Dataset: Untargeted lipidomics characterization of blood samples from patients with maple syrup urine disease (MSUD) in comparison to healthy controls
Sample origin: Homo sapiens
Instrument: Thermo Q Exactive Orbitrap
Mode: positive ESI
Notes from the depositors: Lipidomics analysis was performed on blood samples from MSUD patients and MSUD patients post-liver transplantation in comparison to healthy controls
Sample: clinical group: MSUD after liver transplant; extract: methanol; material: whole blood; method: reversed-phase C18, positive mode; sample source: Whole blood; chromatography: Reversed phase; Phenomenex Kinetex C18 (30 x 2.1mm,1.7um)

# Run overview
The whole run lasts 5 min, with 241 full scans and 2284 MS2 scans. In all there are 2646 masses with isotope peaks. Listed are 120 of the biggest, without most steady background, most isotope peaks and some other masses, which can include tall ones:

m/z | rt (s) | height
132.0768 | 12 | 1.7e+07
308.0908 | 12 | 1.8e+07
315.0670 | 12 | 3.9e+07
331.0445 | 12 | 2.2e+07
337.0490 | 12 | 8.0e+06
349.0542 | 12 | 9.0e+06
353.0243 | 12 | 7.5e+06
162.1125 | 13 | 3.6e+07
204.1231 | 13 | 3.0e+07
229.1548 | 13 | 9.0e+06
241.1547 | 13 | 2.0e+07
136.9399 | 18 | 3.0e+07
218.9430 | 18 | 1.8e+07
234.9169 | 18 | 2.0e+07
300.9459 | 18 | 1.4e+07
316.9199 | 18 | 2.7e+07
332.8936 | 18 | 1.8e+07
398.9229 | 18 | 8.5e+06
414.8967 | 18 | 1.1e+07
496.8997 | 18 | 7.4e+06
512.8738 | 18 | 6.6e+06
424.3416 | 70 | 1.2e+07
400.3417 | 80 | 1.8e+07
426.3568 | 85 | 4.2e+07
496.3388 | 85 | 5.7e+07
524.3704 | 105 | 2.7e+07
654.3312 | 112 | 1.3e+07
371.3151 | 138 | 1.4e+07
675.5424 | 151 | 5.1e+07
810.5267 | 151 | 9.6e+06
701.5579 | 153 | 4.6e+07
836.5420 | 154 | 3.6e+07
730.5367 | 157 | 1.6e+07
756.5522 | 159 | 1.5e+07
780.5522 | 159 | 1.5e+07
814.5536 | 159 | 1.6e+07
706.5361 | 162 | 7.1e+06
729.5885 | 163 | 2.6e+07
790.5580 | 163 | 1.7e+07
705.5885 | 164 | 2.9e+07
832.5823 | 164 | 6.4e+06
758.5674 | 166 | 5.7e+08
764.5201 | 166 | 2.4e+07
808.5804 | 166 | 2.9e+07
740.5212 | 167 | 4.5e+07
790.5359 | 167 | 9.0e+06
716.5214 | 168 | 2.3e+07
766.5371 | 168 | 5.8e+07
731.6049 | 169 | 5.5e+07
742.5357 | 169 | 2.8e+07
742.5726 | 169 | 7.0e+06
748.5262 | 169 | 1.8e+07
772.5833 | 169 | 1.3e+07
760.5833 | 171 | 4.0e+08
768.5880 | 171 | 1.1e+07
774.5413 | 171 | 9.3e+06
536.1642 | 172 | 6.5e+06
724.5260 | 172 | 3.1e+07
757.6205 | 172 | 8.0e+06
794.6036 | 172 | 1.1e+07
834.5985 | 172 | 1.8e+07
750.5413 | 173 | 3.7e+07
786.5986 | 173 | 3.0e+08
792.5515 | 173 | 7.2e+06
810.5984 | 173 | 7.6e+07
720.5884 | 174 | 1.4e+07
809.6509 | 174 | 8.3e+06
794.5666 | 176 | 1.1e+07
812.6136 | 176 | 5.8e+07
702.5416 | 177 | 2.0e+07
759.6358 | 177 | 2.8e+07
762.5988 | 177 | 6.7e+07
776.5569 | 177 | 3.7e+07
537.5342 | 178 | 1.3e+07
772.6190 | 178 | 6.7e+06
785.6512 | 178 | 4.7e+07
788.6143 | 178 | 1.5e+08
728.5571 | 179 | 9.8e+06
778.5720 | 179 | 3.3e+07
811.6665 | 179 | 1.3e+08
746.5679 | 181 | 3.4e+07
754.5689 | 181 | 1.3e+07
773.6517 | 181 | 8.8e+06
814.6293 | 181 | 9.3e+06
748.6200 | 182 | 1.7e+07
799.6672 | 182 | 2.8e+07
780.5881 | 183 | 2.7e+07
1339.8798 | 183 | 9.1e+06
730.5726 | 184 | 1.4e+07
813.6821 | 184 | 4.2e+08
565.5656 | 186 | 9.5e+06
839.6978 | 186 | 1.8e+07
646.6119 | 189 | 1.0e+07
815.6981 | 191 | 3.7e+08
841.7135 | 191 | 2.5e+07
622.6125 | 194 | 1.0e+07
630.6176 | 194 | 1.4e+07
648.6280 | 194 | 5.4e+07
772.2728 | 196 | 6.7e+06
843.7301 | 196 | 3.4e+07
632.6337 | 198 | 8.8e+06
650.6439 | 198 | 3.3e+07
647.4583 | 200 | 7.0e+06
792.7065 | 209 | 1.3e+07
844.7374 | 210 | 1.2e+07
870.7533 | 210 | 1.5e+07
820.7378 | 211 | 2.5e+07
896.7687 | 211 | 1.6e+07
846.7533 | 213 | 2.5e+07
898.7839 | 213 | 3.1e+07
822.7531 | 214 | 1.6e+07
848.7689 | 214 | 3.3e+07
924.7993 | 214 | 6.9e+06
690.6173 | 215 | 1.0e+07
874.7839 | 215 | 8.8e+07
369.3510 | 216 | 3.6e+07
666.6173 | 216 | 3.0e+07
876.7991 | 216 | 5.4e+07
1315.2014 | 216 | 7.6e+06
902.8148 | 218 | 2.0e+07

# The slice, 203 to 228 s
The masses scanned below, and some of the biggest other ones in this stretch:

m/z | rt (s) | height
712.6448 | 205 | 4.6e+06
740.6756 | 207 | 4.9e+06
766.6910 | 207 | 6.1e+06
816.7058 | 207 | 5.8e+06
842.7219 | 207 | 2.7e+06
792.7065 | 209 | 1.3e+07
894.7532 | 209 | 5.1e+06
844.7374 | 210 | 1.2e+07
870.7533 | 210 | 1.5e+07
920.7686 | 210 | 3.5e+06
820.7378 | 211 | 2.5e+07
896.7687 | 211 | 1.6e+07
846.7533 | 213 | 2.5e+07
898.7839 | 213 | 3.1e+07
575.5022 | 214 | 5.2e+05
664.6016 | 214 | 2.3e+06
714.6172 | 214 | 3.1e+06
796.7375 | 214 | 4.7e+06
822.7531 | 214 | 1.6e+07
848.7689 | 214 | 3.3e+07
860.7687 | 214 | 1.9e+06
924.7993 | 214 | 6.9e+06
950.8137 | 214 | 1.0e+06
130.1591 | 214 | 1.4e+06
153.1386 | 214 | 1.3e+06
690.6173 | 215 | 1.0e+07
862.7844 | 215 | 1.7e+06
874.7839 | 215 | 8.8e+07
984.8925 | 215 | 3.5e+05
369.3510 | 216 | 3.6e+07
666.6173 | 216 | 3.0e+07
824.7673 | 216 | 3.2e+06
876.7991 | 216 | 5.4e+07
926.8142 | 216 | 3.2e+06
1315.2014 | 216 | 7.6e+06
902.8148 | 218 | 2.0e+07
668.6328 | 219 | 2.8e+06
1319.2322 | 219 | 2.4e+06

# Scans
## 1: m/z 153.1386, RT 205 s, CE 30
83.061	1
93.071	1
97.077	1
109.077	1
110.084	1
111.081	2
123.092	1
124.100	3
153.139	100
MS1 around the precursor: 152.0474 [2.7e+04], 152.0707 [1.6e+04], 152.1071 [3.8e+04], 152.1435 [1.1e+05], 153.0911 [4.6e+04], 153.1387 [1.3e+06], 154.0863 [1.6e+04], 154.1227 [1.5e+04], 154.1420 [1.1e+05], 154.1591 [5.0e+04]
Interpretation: Ion formula C9H17N2+; adduct and structure open. Confidence 0.97.
Peak formulas, by exact mass:
83.061 C4H7N2+ (loss of C5H10)
93.071 C7H9+ (loss of C2H8N2)
97.077 C5H9N2+ (loss of C4H8)
109.077 C6H9N2+ (loss of C3H8)
123.092 C7H11N2+ (loss of C2H6)
153.139 precursor

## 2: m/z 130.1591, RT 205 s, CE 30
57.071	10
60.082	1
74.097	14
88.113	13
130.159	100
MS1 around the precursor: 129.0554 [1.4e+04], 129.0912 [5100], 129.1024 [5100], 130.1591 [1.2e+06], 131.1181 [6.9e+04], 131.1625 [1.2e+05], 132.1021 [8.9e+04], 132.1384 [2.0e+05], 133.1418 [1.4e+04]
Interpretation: Ion formula C8H20N+; adduct and structure open. Confidence 1.00.
Peak formulas, by exact mass:
57.071 C4H9+ (loss of C4H11N)
60.082 C3H10N+ (loss of C5H10)
74.097 C4H12N+ (loss of C4H8)
88.113 C5H14N+ (loss of C3H6)
130.159 precursor

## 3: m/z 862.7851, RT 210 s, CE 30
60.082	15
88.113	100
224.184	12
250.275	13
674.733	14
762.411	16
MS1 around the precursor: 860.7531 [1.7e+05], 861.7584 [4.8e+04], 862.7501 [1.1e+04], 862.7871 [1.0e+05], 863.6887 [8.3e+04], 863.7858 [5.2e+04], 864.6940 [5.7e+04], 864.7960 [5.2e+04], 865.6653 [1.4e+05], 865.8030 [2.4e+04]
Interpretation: Tentative composition C54H104NO6+. Confidence 0.71.

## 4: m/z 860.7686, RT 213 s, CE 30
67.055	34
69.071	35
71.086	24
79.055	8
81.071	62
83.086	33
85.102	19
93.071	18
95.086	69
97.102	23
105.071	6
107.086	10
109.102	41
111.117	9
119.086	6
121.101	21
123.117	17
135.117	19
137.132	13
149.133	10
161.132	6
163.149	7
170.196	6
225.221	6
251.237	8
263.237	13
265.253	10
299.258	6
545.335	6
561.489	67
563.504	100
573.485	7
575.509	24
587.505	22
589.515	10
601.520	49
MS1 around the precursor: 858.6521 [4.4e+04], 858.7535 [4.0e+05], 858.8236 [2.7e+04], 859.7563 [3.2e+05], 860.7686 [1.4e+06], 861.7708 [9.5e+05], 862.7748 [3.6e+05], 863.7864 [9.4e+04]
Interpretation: [M+NH4]+ of TG 51:3, C54H98O6 (rule-based lipid annotation).
Peak formulas, by exact mass:
67.055 C5H7+
69.071 C5H9+
71.086 C5H11+
79.055 C6H7+
81.071 C6H9+
83.086 C6H11+
85.102 C6H13+
93.071 C7H9+
95.086 C7H11+
97.102 C7H13+
105.071 C8H9+
107.086 C8H11+
109.102 C8H13+
111.117 C8H15+
119.086 C9H11+
121.101 C9H13+
123.117 C9H15+
135.117 C10H15+
137.132 C10H17+
149.133 C11H17+
161.132 C12H17+
163.149 C12H19+
225.221 C15H29O+
251.237 C17H31O+
263.237 C18H31O+
265.253 C18H33O+
299.258 C18H35O3+
561.489 C36H65O4+
563.504 C36H67O4+
575.509 C37H67O4+
587.505 C38H67O4+
601.520 C39H69O4+

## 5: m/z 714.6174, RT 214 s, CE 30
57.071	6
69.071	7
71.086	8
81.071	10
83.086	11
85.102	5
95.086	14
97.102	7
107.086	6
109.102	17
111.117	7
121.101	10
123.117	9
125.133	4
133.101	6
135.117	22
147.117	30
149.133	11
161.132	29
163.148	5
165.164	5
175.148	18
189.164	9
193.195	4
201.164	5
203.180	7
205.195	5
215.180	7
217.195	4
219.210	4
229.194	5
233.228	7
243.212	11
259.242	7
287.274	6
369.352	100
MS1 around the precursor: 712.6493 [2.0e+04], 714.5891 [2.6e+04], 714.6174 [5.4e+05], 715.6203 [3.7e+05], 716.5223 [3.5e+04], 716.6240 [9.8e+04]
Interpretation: [M+NH4]+ of CE 22:6, C49H76O2 (rule-based lipid annotation).
Peak formulas, by exact mass:
57.071 C4H9+
69.071 C5H9+
71.086 C5H11+
81.071 C6H9+
83.086 C6H11+
85.102 C6H13+
95.086 C7H11+
97.102 C7H13+
107.086 C8H11+
109.102 C8H13+
111.117 C8H15+
121.101 C9H13+
123.117 C9H15+
125.133 C9H17+
133.101 C10H13+
135.117 C10H15+
147.117 C11H15+
149.133 C11H17+
161.132 C12H17+
163.148 C12H19+
165.164 C12H21+
175.148 C13H19+
189.164 C14H21+
201.164 C15H21+
203.180 C15H23+
205.195 C15H25+
215.180 C16H23+
217.195 C16H25+
233.228 C17H29+
243.212 C18H27+
259.242 C19H31+
287.274 C21H35+
369.352 C27H45+

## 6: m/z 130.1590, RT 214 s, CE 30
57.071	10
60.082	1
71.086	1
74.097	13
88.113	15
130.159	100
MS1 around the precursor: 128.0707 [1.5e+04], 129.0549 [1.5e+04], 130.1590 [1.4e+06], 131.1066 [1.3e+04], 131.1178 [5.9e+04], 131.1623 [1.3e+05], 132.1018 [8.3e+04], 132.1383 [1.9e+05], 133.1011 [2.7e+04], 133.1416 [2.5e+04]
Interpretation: Ion formula C8H20N+; adduct and structure open. Confidence 0.99.
Peak formulas, by exact mass:
57.071 C4H9+ (loss of C4H11N)
60.082 C3H10N+ (loss of C5H10)
71.086 C5H11+ (loss of C3H9N)
74.097 C4H12N+ (loss of C4H8)
88.113 C5H14N+ (loss of C3H6)
130.159 precursor

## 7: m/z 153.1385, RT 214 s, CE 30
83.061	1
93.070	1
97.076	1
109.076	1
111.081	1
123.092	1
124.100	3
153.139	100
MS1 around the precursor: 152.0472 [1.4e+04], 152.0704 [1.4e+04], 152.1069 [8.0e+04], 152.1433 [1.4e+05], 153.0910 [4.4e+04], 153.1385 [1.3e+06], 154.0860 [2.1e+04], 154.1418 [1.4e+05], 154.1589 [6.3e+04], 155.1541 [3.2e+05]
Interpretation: Ion formula C9H17N2+; adduct and structure open. Confidence 0.97.
Peak formulas, by exact mass:
83.061 C4H7N2+ (loss of C5H10)
93.070 C7H9+ (loss of C2H8N2)
97.076 C5H9N2+ (loss of C4H8)
109.076 C6H9N2+ (loss of C3H8)
123.092 C7H11N2+ (loss of C2H6)
153.139 precursor

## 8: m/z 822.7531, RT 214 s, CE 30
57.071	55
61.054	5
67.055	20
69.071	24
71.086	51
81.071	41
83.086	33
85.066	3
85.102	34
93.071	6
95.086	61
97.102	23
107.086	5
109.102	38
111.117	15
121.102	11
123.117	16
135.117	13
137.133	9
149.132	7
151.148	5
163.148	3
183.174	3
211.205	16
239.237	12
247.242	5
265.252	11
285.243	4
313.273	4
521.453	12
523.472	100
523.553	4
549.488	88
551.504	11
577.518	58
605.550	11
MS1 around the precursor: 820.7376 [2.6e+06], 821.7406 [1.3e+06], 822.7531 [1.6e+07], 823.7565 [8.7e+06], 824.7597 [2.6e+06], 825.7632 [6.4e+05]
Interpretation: [M+NH4]+ of TG 48:1, C51H96O6 (rule-based lipid annotation).
Peak formulas, by exact mass:
57.071 C4H9+
67.055 C5H7+
69.071 C5H9+
71.086 C5H11+
81.071 C6H9+
83.086 C6H11+
85.102 C6H13+
93.071 C7H9+
95.086 C7H11+
97.102 C7H13+
107.086 C8H11+
109.102 C8H13+
111.117 C8H15+
121.102 C9H13+
123.117 C9H15+
135.117 C10H15+
137.133 C10H17+
149.132 C11H17+
151.148 C11H19+
239.237 C16H31O+
247.242 C18H31+
523.472 C33H63O4+
549.488 C35H65O4+
551.504 C35H67O4+

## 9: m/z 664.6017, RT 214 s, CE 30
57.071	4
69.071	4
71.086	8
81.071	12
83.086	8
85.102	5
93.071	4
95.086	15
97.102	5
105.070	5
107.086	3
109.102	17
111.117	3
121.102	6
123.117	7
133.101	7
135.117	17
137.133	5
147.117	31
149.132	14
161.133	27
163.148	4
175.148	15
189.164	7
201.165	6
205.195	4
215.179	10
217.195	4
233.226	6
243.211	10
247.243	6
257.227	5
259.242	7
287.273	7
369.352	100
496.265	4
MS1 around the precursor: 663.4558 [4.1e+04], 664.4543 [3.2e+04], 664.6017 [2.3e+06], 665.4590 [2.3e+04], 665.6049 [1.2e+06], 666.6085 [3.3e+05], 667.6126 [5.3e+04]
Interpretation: cholesteryl ester; CE 18:3; C45H74O2; [M+NH4]+.
Peak formulas, by exact mass:
69.071 C5H9+
71.086 C5H11+
81.071 C6H9+
83.086 C6H11+
85.102 C6H13+
95.086 C7H11+
97.102 C7H13+
105.070 C8H9+
109.102 C8H13+
121.102 C9H13+
123.117 C9H15+
133.101 C10H13+
135.117 C10H15+
137.133 C10H17+
147.117 C11H15+
149.132 C11H17+
161.133 C12H17+
163.148 C12H19+
175.148 C13H19+
189.164 C14H21+
201.165 C15H21+
205.195 C15H25+
243.211 C18H27+
247.243 C18H31+
257.227 C19H29+
259.242 C19H31+
369.352 C27H45+

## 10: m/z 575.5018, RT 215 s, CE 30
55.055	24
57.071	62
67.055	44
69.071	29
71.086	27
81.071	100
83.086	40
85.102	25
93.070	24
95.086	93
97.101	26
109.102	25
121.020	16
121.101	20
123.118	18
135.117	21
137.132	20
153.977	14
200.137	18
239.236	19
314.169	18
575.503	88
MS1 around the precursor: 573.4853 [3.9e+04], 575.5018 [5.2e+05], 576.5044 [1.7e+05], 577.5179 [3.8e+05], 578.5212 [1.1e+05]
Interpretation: Ion formula C37H67O4+; adduct and structure open. Confidence 1.00.
Peak formulas, by exact mass:
55.055 C4H7+
57.071 C4H9+
67.055 C5H7+
69.071 C5H9+
71.086 C5H11+
81.071 C6H9+
83.086 C6H11+
85.102 C6H13+
93.070 C7H9+
95.086 C7H11+
97.101 C7H13+
109.102 C8H13+
121.101 C9H13+
123.118 C9H15+
135.117 C10H15+
137.132 C10H17+
575.503 precursor

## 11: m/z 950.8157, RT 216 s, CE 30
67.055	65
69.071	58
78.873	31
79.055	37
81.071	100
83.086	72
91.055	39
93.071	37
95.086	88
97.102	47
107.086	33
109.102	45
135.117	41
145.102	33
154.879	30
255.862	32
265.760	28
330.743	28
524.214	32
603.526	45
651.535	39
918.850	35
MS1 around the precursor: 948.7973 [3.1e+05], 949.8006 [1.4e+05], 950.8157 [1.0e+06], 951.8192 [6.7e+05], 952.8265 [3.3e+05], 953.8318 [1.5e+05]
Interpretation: Ion formula C61H108NO6+; adduct and structure open. Confidence 1.00.
Peak formulas, by exact mass:
67.055 C5H7+
69.071 C5H9+
79.055 C6H7+
81.071 C6H9+
83.086 C6H11+
91.055 C7H7+
93.071 C7H9+
95.086 C7H11+
97.102 C7H13+
107.086 C8H11+
109.102 C8H13+
135.117 C10H15+
145.102 C11H13+
603.526 C38H69NO4+•
651.535 C43H71O4+

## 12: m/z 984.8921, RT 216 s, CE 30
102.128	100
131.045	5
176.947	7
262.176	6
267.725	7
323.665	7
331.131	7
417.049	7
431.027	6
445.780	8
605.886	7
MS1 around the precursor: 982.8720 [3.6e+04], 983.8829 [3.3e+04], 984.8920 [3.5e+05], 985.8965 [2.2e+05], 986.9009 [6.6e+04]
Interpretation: Tentative composition C63H118NO6+. Confidence 0.72.

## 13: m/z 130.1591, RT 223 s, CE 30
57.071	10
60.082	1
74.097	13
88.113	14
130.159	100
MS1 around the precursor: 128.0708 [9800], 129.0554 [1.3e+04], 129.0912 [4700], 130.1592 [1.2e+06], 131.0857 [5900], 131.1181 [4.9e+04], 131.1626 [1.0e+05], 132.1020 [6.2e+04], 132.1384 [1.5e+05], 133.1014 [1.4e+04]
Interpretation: Ion formula C8H20N+; adduct and structure open. Confidence 1.00. Likely class: Organonitrogen compounds.
Peak formulas, by exact mass:
57.071 C4H9+ (loss of C4H11N)
60.082 C3H10N+ (loss of C5H10)
74.097 C4H12N+ (loss of C4H8)
88.113 C5H14N+ (loss of C3H6)
130.159 precursor

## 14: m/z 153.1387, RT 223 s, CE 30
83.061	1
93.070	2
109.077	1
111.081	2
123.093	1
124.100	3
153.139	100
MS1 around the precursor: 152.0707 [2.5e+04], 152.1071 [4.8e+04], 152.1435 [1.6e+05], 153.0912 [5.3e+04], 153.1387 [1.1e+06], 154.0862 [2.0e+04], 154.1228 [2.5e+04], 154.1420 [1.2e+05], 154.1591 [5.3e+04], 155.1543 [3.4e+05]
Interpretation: Ion formula C9H17N2+; adduct and structure open. Confidence 0.97.
Peak formulas, by exact mass:
83.061 C4H7N2+ (loss of C5H10)
93.070 C7H9+ (loss of C2H8N2)
109.077 C6H9N2+ (loss of C3H8)
123.093 C7H11N2+ (loss of C2H6)
153.139 precursor

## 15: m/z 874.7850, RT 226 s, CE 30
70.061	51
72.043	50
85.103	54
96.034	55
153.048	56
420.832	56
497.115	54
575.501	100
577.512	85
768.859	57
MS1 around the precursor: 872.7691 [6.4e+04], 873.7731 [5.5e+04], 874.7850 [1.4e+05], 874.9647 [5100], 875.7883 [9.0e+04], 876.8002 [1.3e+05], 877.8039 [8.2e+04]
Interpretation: Tentative composition C55H104NO6+. Much of the strong signal is not assigned to this ion.

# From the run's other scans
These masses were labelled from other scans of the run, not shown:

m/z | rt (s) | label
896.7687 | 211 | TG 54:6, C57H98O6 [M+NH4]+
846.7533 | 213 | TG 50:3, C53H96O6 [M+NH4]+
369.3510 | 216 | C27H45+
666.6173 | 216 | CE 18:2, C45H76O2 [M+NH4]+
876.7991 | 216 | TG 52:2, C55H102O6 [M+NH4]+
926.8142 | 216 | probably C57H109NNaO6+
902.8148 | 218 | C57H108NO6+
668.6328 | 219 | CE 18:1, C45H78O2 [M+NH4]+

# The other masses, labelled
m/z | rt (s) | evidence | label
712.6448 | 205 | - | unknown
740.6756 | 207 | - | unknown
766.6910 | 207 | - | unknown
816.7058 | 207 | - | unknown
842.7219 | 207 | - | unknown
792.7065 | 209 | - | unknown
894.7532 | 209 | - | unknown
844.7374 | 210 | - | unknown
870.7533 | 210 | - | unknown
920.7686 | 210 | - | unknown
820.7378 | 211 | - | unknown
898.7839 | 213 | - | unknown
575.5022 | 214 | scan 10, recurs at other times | C37H67O4+ (perhaps background, or a peak's tail)
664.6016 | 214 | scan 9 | CE 18:3, C45H74O2 [M+NH4]+
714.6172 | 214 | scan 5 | CE 22:6, C49H76O2 [M+NH4]+
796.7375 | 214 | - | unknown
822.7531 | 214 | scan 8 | TG 48:1, C51H96O6 [M+NH4]+
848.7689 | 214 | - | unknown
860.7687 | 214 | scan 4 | TG 51:3, C54H98O6 [M+NH4]+
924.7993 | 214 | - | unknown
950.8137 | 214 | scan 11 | C61H108NO6+
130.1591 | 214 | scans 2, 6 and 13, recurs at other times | C8H20N+ (perhaps background, or a peak's tail)
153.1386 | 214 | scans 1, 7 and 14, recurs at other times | C9H17N2+ (perhaps background, or a peak's tail)
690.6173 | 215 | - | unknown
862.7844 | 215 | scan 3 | tentatively C54H104NO6+
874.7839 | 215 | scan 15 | tentatively C55H104NO6+ (the spectrum may be mixed)
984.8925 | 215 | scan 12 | tentatively C63H118NO6+
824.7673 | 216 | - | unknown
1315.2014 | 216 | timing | probably [2M+NH4]+ of the molecule that gives 666.6173 (CE 18:2)
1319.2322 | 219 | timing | probably [2M+NH4]+ of the molecule that gives 668.6328 (CE 18:1)

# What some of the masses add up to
- At 216 s, 2 masses probably come from one molecule, CE 18:2 (C45H76O2): 666.6173 [M+NH4]+ and 1315.2014 [2M+NH4]+.
- At 219 s, 2 masses probably come from one molecule, CE 18:1 (C45H78O2): 668.6328 [M+NH4]+ and 1319.2322 [2M+NH4]+.